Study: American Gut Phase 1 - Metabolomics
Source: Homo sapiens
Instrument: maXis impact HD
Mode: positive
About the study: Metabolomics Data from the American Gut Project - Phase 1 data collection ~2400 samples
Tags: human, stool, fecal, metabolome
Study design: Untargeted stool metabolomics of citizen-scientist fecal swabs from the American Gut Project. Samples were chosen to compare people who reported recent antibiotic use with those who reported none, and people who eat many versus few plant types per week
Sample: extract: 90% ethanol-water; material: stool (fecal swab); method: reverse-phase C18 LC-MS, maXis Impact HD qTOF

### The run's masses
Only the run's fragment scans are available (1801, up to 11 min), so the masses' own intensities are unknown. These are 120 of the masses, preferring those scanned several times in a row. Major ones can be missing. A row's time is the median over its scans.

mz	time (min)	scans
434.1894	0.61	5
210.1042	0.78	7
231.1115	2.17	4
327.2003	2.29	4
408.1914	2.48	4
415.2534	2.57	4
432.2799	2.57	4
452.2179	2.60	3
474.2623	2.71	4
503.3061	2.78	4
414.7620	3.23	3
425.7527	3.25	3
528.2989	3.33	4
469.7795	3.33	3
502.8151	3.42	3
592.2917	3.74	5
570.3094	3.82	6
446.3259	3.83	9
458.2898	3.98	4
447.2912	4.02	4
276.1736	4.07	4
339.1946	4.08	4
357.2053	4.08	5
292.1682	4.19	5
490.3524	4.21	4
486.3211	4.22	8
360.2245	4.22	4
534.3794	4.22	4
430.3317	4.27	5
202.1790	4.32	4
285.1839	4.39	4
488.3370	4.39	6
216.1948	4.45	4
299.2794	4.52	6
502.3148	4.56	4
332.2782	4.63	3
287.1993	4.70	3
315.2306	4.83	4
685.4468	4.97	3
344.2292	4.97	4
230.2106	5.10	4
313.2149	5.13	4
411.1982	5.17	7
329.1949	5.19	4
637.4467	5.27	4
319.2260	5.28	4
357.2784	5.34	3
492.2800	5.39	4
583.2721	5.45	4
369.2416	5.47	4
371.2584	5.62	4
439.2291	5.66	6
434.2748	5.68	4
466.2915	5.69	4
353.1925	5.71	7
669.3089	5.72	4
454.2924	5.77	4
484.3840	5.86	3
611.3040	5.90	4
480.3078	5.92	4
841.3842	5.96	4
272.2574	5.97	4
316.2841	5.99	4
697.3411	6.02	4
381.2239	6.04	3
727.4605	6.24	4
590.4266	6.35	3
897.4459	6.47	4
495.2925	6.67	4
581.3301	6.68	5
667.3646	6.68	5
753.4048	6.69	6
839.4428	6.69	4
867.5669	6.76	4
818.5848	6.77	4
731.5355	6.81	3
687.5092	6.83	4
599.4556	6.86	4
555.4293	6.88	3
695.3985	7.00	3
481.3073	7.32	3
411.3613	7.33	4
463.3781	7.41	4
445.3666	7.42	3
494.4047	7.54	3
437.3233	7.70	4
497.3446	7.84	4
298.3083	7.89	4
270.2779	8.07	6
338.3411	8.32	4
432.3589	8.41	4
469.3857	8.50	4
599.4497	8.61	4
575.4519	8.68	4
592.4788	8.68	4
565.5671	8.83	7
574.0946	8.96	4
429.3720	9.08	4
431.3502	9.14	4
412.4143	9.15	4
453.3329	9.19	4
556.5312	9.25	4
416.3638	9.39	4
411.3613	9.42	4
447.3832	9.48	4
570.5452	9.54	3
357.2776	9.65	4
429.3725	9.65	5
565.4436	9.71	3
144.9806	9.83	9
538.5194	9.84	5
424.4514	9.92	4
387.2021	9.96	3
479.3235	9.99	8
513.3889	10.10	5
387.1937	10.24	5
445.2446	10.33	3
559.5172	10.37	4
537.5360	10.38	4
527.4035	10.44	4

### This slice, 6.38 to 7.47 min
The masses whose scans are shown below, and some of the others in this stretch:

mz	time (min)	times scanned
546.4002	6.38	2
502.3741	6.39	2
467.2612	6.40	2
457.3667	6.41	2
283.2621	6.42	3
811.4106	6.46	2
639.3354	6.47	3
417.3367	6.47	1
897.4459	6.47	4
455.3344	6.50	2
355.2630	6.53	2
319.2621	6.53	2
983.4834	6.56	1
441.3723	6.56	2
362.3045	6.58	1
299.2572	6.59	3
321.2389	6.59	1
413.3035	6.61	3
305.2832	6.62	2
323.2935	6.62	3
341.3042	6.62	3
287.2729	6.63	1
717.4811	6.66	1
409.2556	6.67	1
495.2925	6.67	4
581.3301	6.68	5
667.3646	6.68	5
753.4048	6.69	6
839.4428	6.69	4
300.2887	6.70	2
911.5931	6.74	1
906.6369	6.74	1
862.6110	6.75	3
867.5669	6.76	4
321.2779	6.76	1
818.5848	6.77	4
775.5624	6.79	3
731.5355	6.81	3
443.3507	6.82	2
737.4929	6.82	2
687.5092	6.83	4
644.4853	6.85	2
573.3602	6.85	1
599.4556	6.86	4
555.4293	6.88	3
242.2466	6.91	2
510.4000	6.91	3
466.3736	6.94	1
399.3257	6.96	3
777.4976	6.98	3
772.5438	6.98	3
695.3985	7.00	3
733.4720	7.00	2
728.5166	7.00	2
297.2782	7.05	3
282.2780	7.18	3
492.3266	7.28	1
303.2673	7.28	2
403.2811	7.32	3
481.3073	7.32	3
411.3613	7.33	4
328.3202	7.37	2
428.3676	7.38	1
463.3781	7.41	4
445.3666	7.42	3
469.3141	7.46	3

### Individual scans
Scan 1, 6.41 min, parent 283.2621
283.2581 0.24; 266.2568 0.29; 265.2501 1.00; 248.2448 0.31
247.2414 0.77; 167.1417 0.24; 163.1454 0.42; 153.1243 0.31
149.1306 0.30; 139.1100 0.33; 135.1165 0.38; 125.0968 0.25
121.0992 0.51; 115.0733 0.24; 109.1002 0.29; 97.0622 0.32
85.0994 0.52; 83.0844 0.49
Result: Ion formula C18H35O2+; adduct and structure open. Estimated probability 1.00.
Peak formulas, by exact mass: 283.2581 C18H35O2+ precursor; 265.2501 C18H33O+ (loss of H2O); 247.2414 C18H31+ (loss of 2 H2O); 167.1417 C11H19O+; 149.1306 C11H17+; 139.1100 C9H15O+; 135.1165 C10H15+; 121.0992 C9H13+; 115.0733 C6H11O2+; 109.1002 C8H13+; 85.0994 C6H13+; 83.0844 C6H11+

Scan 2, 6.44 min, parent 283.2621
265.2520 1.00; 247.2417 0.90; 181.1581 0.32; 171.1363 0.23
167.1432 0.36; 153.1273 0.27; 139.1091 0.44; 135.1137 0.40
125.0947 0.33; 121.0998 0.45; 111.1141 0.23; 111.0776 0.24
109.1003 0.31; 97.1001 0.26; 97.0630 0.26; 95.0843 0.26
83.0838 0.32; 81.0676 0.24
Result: Ion formula C18H35O2+; adduct and structure open. Estimated probability 1.00. Class: Fatty Acyls.
Peak formulas, by exact mass: 265.2520 C18H33O+ (loss of H2O); 247.2417 C18H31+ (loss of 2 H2O); 181.1581 C12H21O+; 171.1363 C10H19O2+; 153.1273 C10H17O+; 125.0947 C8H13O+; 121.0998 C9H13+; 109.1003 C8H13+; 97.1001 C7H13+; 97.0630 C6H9O+; 95.0843 C7H11+; 83.0838 C6H11+

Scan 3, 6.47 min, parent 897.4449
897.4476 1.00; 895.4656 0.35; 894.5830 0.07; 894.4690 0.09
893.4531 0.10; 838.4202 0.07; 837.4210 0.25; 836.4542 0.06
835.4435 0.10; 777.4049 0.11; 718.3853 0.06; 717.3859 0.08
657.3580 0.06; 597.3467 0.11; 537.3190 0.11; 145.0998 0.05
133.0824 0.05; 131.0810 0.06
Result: Neutral losses: C2H4O2 to 837.4210. Low-mass fragments fit 145.0998 C11H13+.

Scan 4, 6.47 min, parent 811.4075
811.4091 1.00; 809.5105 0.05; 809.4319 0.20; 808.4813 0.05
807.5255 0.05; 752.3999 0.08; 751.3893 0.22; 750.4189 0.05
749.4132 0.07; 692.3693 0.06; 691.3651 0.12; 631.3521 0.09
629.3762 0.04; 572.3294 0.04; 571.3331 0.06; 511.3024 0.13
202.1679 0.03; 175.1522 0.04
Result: Best ion formula, uncertain: C41H63O16+. A better scan would help confirm this.

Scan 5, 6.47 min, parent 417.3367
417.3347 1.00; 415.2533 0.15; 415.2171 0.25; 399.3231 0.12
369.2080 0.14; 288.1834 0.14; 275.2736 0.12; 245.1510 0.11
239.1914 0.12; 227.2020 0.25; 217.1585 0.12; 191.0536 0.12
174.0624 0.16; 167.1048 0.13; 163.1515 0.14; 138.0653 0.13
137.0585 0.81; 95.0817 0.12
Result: Best ion formula, uncertain: C27H45O3+.

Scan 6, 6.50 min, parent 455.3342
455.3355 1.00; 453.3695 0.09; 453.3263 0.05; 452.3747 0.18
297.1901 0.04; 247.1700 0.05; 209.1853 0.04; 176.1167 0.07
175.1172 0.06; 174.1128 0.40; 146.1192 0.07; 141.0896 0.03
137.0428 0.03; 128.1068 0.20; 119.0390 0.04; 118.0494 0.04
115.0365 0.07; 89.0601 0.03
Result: Low-mass fragments fit 128.1068 C7H14NO+, 118.0494 C4H8NO3+, 89.0601 C4H9O2+.

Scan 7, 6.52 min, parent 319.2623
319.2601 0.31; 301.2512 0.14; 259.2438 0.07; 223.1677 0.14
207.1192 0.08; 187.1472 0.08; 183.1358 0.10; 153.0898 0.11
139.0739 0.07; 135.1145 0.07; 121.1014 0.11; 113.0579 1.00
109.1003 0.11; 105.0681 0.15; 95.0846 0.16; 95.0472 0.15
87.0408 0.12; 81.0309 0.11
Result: Ion formula C21H35O2+; adduct and structure open. Estimated probability 1.00.
Peak formulas, by exact mass: 319.2601 C21H35O2+ precursor; 301.2512 C21H33O+ (loss of H2O); 223.1677 C14H23O2+ (loss of C7H12); 187.1472 C14H19+; 183.1358 C11H19O2+; 153.0898 C9H13O2+; 139.0739 C8H11O2+; 135.1145 C10H15+; 121.1014 C9H13+; 113.0579 C6H9O2+; 109.1003 C8H13+; 105.0681 C8H9+; 95.0846 C7H11+; 95.0472 C6H7O+

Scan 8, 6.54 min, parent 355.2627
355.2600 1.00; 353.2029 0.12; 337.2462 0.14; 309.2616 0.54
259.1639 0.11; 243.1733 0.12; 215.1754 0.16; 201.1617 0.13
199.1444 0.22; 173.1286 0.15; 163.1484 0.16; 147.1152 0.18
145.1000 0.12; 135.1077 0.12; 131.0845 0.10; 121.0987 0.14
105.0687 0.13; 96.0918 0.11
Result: Ion formula C24H35O2+; adduct and structure open.

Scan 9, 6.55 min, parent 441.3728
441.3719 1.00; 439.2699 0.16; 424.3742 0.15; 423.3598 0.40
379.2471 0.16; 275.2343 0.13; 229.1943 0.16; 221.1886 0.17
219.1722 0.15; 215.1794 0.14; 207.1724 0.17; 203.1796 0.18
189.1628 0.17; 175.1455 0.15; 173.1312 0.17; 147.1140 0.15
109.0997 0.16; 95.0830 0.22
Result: Ion formula C30H49O2+; adduct and structure open. Estimated probability 0.99.
Peak formulas, by exact mass: 441.3719 C30H49O2+ precursor; 423.3598 C30H47O+ (loss of H2O); 275.2343 C19H31O+; 229.1943 C17H25+; 221.1886 C15H25O+; 219.1722 C15H23O+; 215.1794 C16H23+; 207.1724 C14H23O+; 189.1628 C14H21+; 175.1455 C13H19+; 173.1312 C13H17+; 109.0997 C8H13+

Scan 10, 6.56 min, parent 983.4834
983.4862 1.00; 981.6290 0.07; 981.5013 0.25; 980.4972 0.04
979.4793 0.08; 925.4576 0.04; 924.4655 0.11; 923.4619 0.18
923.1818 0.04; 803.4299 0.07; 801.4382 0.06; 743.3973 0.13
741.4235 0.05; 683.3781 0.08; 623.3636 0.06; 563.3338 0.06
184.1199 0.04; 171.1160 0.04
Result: Neutral losses: C2H4O2 to 923.4619. Low-mass fragments fit 171.1160 C13H15+.

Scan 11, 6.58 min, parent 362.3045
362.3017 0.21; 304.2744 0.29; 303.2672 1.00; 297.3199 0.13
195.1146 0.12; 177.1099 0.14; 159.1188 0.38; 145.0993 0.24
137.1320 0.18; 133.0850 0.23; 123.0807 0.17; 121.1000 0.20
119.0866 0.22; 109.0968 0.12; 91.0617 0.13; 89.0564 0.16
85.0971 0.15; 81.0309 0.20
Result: Best ion formula, uncertain: C23H40NO2+. Estimated probability 0.89.
Peak formulas, by exact mass: 362.3017 C23H40NO2+ precursor; 303.2672 C21H35O+ (loss of C2H5NO); 195.1146 C15H15+; 145.0993 C11H13+; 137.1320 C10H17+; 123.0807 C8H11O+; 121.1000 C9H13+

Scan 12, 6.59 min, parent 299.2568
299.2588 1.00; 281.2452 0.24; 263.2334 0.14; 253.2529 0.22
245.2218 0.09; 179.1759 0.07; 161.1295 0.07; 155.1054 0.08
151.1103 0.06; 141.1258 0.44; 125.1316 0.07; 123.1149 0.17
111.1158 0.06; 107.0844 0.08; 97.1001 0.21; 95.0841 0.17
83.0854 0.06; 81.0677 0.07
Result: Neutral losses: H2O to 281.2452, 2 H2O to 263.2334. Low-mass fragments fit 125.1316 C9H17+, 111.1158 C8H15+, 97.1001 C7H13+, 83.0854 C6H11+.

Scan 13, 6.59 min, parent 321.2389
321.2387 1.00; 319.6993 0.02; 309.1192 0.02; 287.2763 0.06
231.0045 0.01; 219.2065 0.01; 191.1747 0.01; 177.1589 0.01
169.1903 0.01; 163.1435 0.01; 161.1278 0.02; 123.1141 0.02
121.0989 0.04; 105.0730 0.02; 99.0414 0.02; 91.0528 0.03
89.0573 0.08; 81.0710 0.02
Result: Best ion formula, uncertain: C18H34NaO3+.

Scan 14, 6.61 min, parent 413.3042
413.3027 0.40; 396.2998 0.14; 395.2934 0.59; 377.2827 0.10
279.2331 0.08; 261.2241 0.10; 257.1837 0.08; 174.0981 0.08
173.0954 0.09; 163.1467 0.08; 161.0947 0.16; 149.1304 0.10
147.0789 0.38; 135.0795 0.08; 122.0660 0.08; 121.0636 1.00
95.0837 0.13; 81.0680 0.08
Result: Ion formula C27H41O3+; adduct and structure open. Estimated probability 1.00. Class: Steroids and steroid derivatives.
Peak formulas, by exact mass: 413.3027 C27H41O3+ precursor; 395.2934 C27H39O2+ (loss of H2O); 377.2827 C27H37O+ (loss of 2 H2O); 173.0954 C12H13O+; 163.1467 C12H19+; 161.0947 C11H13O+; 149.1304 C11H17+; 147.0789 C10H11O+; 135.0795 C9H11O+; 121.0636 C8H9O+; 95.0837 C7H11+; 81.0680 C6H9+

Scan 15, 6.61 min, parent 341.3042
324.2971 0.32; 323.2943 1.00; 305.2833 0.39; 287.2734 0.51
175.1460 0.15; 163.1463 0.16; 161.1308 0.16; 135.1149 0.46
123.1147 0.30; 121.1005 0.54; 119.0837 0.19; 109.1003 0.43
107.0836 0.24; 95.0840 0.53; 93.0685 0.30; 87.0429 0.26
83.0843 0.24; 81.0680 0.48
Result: Ion formula C21H41O3+; adduct and structure open. Estimated probability 1.00.
Peak formulas, by exact mass: 323.2943 C21H39O2+ (loss of H2O); 305.2833 C21H37O+ (loss of 2 H2O); 175.1460 C13H19+; 163.1463 C12H19+; 161.1308 C12H17+; 135.1149 C10H15+; 123.1147 C9H15+; 121.1005 C9H13+; 119.0837 C9H11+; 109.1003 C8H13+; 107.0836 C8H11+; 95.0840 C7H11+; 93.0685 C7H9+; 87.0429 C4H7O2+; 83.0843 C6H11+; 81.0680 C6H9+

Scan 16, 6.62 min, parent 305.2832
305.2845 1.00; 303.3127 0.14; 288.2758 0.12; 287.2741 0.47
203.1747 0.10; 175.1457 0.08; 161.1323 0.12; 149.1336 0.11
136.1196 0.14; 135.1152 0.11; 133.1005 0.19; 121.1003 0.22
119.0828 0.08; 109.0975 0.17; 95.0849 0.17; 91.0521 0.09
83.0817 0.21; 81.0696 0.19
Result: Low-mass fragments fit 161.1323 C12H17+, 133.1005 C10H13+, 121.1003 C9H13+, 95.0849 C7H11+, 81.0696 C6H9+.

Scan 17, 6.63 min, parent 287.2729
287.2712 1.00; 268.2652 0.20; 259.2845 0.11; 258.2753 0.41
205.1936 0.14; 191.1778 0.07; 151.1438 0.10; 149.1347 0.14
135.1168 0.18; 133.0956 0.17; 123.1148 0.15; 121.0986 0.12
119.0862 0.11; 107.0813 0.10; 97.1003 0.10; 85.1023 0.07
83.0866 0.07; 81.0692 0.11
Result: Best ion formula, uncertain: C21H35+.

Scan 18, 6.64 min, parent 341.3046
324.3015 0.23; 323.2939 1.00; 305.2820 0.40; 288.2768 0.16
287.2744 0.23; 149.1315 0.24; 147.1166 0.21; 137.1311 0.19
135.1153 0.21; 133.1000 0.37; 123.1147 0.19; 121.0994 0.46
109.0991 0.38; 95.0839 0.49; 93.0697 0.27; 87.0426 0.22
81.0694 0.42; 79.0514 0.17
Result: Ion formula C21H41O3+; adduct and structure open. Estimated probability 1.00.
Peak formulas, by exact mass: 323.2939 C21H39O2+ (loss of H2O); 305.2820 C21H37O+ (loss of 2 H2O); 149.1315 C11H17+; 147.1166 C11H15+; 137.1311 C10H17+; 135.1153 C10H15+; 133.1000 C10H13+; 123.1147 C9H15+; 121.0994 C9H13+; 109.0991 C8H13+; 95.0839 C7H11+; 93.0697 C7H9+; 87.0426 C4H7O2+; 81.0694 C6H9+

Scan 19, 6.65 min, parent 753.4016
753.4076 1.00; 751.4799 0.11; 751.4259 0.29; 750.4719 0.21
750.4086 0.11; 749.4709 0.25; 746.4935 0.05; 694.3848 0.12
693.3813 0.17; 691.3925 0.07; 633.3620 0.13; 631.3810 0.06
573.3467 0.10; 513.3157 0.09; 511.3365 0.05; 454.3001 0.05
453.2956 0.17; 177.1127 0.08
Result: Neutral losses: C2H4O2 to 693.3813.

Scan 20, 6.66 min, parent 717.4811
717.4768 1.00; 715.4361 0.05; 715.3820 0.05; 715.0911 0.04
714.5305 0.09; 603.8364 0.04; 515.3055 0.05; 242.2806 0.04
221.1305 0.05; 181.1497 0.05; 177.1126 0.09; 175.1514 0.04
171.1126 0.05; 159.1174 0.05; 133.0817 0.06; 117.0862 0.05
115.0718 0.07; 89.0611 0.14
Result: Best ion formula, uncertain: C38H69O12+. A better scan would help confirm this.

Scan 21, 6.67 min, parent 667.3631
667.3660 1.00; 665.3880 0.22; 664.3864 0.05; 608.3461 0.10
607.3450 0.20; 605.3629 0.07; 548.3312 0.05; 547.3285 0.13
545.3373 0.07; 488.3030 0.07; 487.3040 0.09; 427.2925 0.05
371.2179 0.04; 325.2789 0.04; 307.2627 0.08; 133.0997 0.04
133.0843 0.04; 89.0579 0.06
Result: Low-mass fragments fit 133.0997 C10H13+, 89.0579 C4H9O2+. Commonly read as 89.0579 (polyethylene glycol unit), though other structures fit.

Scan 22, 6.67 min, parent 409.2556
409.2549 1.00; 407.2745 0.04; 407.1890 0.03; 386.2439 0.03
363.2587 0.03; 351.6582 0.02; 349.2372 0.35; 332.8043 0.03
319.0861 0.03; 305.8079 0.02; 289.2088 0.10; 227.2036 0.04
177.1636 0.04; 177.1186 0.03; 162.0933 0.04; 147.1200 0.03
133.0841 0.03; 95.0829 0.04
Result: Best ion formula, uncertain: C21H38NaO6+. A better scan would help confirm this. Estimated probability 0.77.
Peak formulas, by exact mass: 409.2549 C21H38NaO6+ precursor; 349.2372 C21H33O4+; 177.1636 C13H21+

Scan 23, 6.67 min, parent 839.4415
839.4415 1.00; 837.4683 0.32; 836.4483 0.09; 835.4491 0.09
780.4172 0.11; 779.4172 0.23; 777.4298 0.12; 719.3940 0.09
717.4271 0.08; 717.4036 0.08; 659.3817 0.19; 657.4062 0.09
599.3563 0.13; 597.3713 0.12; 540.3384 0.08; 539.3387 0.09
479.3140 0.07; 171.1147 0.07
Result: Neutral losses: C2H4O2 to 779.4172.

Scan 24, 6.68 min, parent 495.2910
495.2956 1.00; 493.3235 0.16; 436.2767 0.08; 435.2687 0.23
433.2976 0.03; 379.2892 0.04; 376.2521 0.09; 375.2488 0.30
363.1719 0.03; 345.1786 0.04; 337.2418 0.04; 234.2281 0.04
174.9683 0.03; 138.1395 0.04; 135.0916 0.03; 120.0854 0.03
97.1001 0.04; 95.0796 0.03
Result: Neutral losses: C2H4O2 to 435.2687. Low-mass fragments fit 97.1001 C7H13+.

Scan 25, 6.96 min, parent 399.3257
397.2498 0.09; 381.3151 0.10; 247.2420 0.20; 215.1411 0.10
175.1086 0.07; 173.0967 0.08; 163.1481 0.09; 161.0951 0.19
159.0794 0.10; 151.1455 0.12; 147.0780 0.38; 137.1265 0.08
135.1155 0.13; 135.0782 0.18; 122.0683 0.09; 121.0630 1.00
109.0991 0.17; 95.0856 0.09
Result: Ion formula C27H43O2+; adduct and structure open. Estimated probability 0.95.
Peak formulas, by exact mass: 381.3151 C27H41O+ (loss of H2O); 247.2420 C18H31+; 215.1411 C15H19O+; 163.1481 C12H19+; 161.0951 C11H13O+; 159.0794 C11H11O+; 147.0780 C10H11O+; 135.1155 C10H15+; 135.0782 C9H11O+; 121.0630 C8H9O+; 109.0991 C8H13+; 95.0856 C7H11+

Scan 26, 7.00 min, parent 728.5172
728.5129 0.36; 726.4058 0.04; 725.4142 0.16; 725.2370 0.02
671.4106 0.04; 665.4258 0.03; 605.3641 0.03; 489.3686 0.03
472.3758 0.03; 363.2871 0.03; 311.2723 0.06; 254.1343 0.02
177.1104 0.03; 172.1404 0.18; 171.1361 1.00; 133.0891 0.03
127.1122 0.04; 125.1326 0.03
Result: C36H74NO13+; most likely C36H70O13 as [M+NH4]+. No structure assigned. Estimated probability 0.92.
Candidates for C36H70O13 [M+NH4]+, with the chance of each: CCCCCCCC(=O)OCCOCCOCCOCCOCCOCCOCCOCCOCCOCCOC(=O)CCCCCCC, p=0.45; CCCCCCCC(=O)OCCOCCOCCOCCOCCOCCOCCOCCOCCOCCOC(=O)C(CC)CCCC, p=0.15; CCCCC(CC)C(=O)OCCOCCOCCOCCOCCOCCOCCOCCOCCOCCOC(=O)C(CC)CCCC, p=0.04; none of these, p=0.36
Peak formulas, by exact mass: 728.5129 C36H74NO13+ precursor; 311.2723 C23H35+; 171.1361 C10H19O2+

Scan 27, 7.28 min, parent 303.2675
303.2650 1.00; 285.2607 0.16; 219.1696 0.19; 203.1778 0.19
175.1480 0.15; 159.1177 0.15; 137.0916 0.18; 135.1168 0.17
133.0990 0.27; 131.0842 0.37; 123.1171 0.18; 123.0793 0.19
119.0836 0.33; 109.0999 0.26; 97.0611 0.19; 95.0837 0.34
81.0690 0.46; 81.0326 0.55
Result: Ion formula C21H35O+; adduct and structure open. Estimated probability 1.00.
Peak formulas, by exact mass: 303.2650 C21H35O+ precursor; 203.1778 C15H23+; 175.1480 C13H19+; 135.1168 C10H15+; 133.0990 C10H13+; 131.0842 C10H11+; 123.1171 C9H15+; 123.0793 C8H11O+; 119.0836 C9H11+; 109.0999 C8H13+; 95.0837 C7H11+; 81.0690 C6H9+; 81.0326 C5H5O+

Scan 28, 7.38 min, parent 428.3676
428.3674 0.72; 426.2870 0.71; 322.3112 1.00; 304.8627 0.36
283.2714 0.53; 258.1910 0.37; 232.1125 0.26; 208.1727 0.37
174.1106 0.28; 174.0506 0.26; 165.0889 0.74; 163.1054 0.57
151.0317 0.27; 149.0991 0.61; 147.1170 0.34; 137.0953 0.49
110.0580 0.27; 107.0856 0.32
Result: Low-mass fragments fit 163.1054 C6H15N2O3+, 147.1170 C11H15+, 107.0856 C8H11+.

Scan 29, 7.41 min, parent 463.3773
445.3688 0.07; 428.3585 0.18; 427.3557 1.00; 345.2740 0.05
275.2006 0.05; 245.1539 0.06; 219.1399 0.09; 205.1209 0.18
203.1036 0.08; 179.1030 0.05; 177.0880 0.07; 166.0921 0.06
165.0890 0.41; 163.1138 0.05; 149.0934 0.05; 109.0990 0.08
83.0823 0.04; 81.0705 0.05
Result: Tentatively Cc1c(C)c2c(c(C)c1O)CCC(C)(CCCC(C)CCCC(C)(O)CCCC(C)(C)O)O2 or a related isomer (C29H50O4, [M+H]+). Estimated probability 0.51. Class: Prenol lipids.
Candidates for C29H50O4 [M+H]+, with the chance of each: Cc1c(C)c2c(c(C)c1O)CCC(C)(CCCC(C)CCCC(C)(O)CCCC(C)(C)O)O2, p=0.37; CC1=C(C)C(=O)C(CCC(C)(O)CCCC(C)CCCC(C)CCCC(C)(C)O)=C(C)C1=O, p=0.10; Cc1c(C)c2c(c(C)c1O)CCC(C)(CCCC(C)CC(O)CC(C)CCCC(C)(C)O)O2, p=0.09; Cc1c(C)c2c(c(C)c1O)CC(O)C(C)(CCCC(C)CCCC(C)CCCC(C)CO)O2 (in silico), p=0.04; none of these, p=0.40
Peak formulas, by exact mass: 427.3557 C29H47O2+ (loss of 2 H2O); 345.2740 C23H37O2+; 275.2006 C18H27O2+; 205.1209 C13H17O2+; 203.1036 C13H15O2+; 165.0890 C10H13O2+; 81.0705 C6H9+

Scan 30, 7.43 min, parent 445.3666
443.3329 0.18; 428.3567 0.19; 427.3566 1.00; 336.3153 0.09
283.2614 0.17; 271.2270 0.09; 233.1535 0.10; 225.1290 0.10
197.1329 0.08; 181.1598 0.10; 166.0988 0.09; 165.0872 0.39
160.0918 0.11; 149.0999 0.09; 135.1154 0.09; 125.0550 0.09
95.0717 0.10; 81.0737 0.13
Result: Elutes with scan 29, and the two masses fit one molecule, C29H50O4, as [M+H]+ there and [M+H-H2O]+ here. So this ion is probably C29H49O3+.
Peak formulas, by exact mass: 427.3566 C29H47O2+ (loss of H2O); 283.2614 C18H35O2+; 233.1535 C15H21O2+; 135.1154 C10H15+

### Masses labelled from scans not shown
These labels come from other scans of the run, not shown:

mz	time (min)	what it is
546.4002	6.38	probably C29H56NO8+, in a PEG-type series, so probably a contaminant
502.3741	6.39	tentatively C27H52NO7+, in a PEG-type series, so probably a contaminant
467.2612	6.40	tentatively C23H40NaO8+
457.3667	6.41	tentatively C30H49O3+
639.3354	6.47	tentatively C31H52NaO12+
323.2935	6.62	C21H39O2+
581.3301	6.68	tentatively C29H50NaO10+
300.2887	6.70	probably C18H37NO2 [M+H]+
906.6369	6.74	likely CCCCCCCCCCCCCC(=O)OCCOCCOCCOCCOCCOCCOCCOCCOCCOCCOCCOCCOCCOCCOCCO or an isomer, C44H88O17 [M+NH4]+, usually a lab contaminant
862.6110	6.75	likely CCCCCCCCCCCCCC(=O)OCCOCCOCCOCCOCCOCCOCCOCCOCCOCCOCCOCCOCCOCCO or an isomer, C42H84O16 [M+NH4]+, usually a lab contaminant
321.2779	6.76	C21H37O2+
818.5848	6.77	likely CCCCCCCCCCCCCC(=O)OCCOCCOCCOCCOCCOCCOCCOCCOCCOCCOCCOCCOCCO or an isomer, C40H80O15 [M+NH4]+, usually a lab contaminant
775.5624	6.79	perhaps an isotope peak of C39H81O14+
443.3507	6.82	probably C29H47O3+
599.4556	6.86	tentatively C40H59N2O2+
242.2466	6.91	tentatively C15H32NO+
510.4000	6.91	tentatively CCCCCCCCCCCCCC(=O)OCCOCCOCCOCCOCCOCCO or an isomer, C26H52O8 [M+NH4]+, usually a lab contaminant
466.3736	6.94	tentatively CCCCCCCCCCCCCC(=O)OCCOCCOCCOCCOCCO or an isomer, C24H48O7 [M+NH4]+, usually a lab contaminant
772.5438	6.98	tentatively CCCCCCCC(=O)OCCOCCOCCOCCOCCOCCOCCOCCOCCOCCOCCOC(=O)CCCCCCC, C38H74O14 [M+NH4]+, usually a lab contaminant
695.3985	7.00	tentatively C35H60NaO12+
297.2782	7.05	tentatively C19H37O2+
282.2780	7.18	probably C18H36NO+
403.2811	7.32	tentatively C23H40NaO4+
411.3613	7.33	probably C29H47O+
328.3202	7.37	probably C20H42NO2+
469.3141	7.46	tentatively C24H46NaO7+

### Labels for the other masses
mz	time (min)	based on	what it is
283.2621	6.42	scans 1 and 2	C18H35O2+
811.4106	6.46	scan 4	tentatively C41H63O16+
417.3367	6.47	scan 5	tentatively C27H45O3+
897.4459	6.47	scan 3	unknown
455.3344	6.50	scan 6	unknown
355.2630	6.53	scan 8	probably C24H35O2+
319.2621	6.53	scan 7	C21H35O2+
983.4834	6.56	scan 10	unknown
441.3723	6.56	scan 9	C30H49O2+
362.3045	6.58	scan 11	tentatively C23H40NO2+
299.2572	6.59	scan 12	unknown
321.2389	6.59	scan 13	tentatively C18H34NaO3+
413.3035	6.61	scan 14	C27H41O3+
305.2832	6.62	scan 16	unknown
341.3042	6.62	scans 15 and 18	C21H41O3+
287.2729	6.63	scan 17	tentatively C21H35+
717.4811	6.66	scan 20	tentatively C38H69O12+
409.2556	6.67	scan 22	tentatively C21H38NaO6+
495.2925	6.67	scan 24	unknown
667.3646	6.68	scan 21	unknown
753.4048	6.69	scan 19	unknown
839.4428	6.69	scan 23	unknown
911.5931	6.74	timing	probably [M+Na]+ of the molecule that gives 906.6369 (C44H88O17), usually a lab contaminant
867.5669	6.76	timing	probably [M+Na]+ of the molecule that gives 862.6110 (C42H84O16), usually a lab contaminant
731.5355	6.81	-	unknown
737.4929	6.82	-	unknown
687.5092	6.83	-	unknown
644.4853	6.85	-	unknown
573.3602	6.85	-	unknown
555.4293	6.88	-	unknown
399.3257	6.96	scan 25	C27H43O2+
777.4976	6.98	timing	probably [M+Na]+ of the molecule that gives 772.5438 (C38H74O14), usually a lab contaminant
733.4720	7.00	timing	probably [M+Na]+ of the molecule that gives 728.5166 (C36H70O13)
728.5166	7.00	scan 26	probably C36H70O13 [M+NH4]+
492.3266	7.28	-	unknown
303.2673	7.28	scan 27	C21H35O+
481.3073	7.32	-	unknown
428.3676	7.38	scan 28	unknown
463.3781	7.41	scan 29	tentatively Cc1c(C)c2c(c(C)c1O)CCC(C)(CCCC(C)CCCC(C)(O)CCCC(C)(C)O)O2 or an isomer, C29H50O4 [M+H]+
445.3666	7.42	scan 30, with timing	probably [M+H-H2O]+ of the molecule that gives 463.3781 (C29H50O4)

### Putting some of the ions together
- At 6.74 min, 2 masses probably come from one molecule, likely CCCCCCCCCCCCCC(=O)OCCOCCOCCOCCOCCOCCOCCOCCOCCOCCOCCOCCOCCOCCOCCO or an isomer (C44H88O17), usually a lab contaminant: 906.6369 [M+NH4]+ and 911.5931 [M+Na]+.
- At 6.75 min, 2 masses probably come from one molecule, likely CCCCCCCCCCCCCC(=O)OCCOCCOCCOCCOCCOCCOCCOCCOCCOCCOCCOCCOCCOCCO or an isomer (C42H84O16), usually a lab contaminant: 862.6110 [M+NH4]+ and 867.5669 [M+Na]+.
- At 6.98 min, 2 masses probably come from one molecule, tentatively CCCCCCCC(=O)OCCOCCOCCOCCOCCOCCOCCOCCOCCOCCOCCOC(=O)CCCCCCC (C38H74O14), usually a lab contaminant: 772.5438 [M+NH4]+ and 777.4976 [M+Na]+.
- At 7.00 min, 2 masses probably come from one molecule, C36H70O13: 728.5166 [M+NH4]+ and 733.4720 [M+Na]+.
- At 7.41 min, 2 masses probably come from one molecule, tentatively Cc1c(C)c2c(c(C)c1O)CCC(C)(CCCC(C)CCCC(C)(O)CCCC(C)(C)O)O2 or an isomer (C29H50O4): 463.3781 [M+H]+ and 445.3666 [M+H-H2O]+.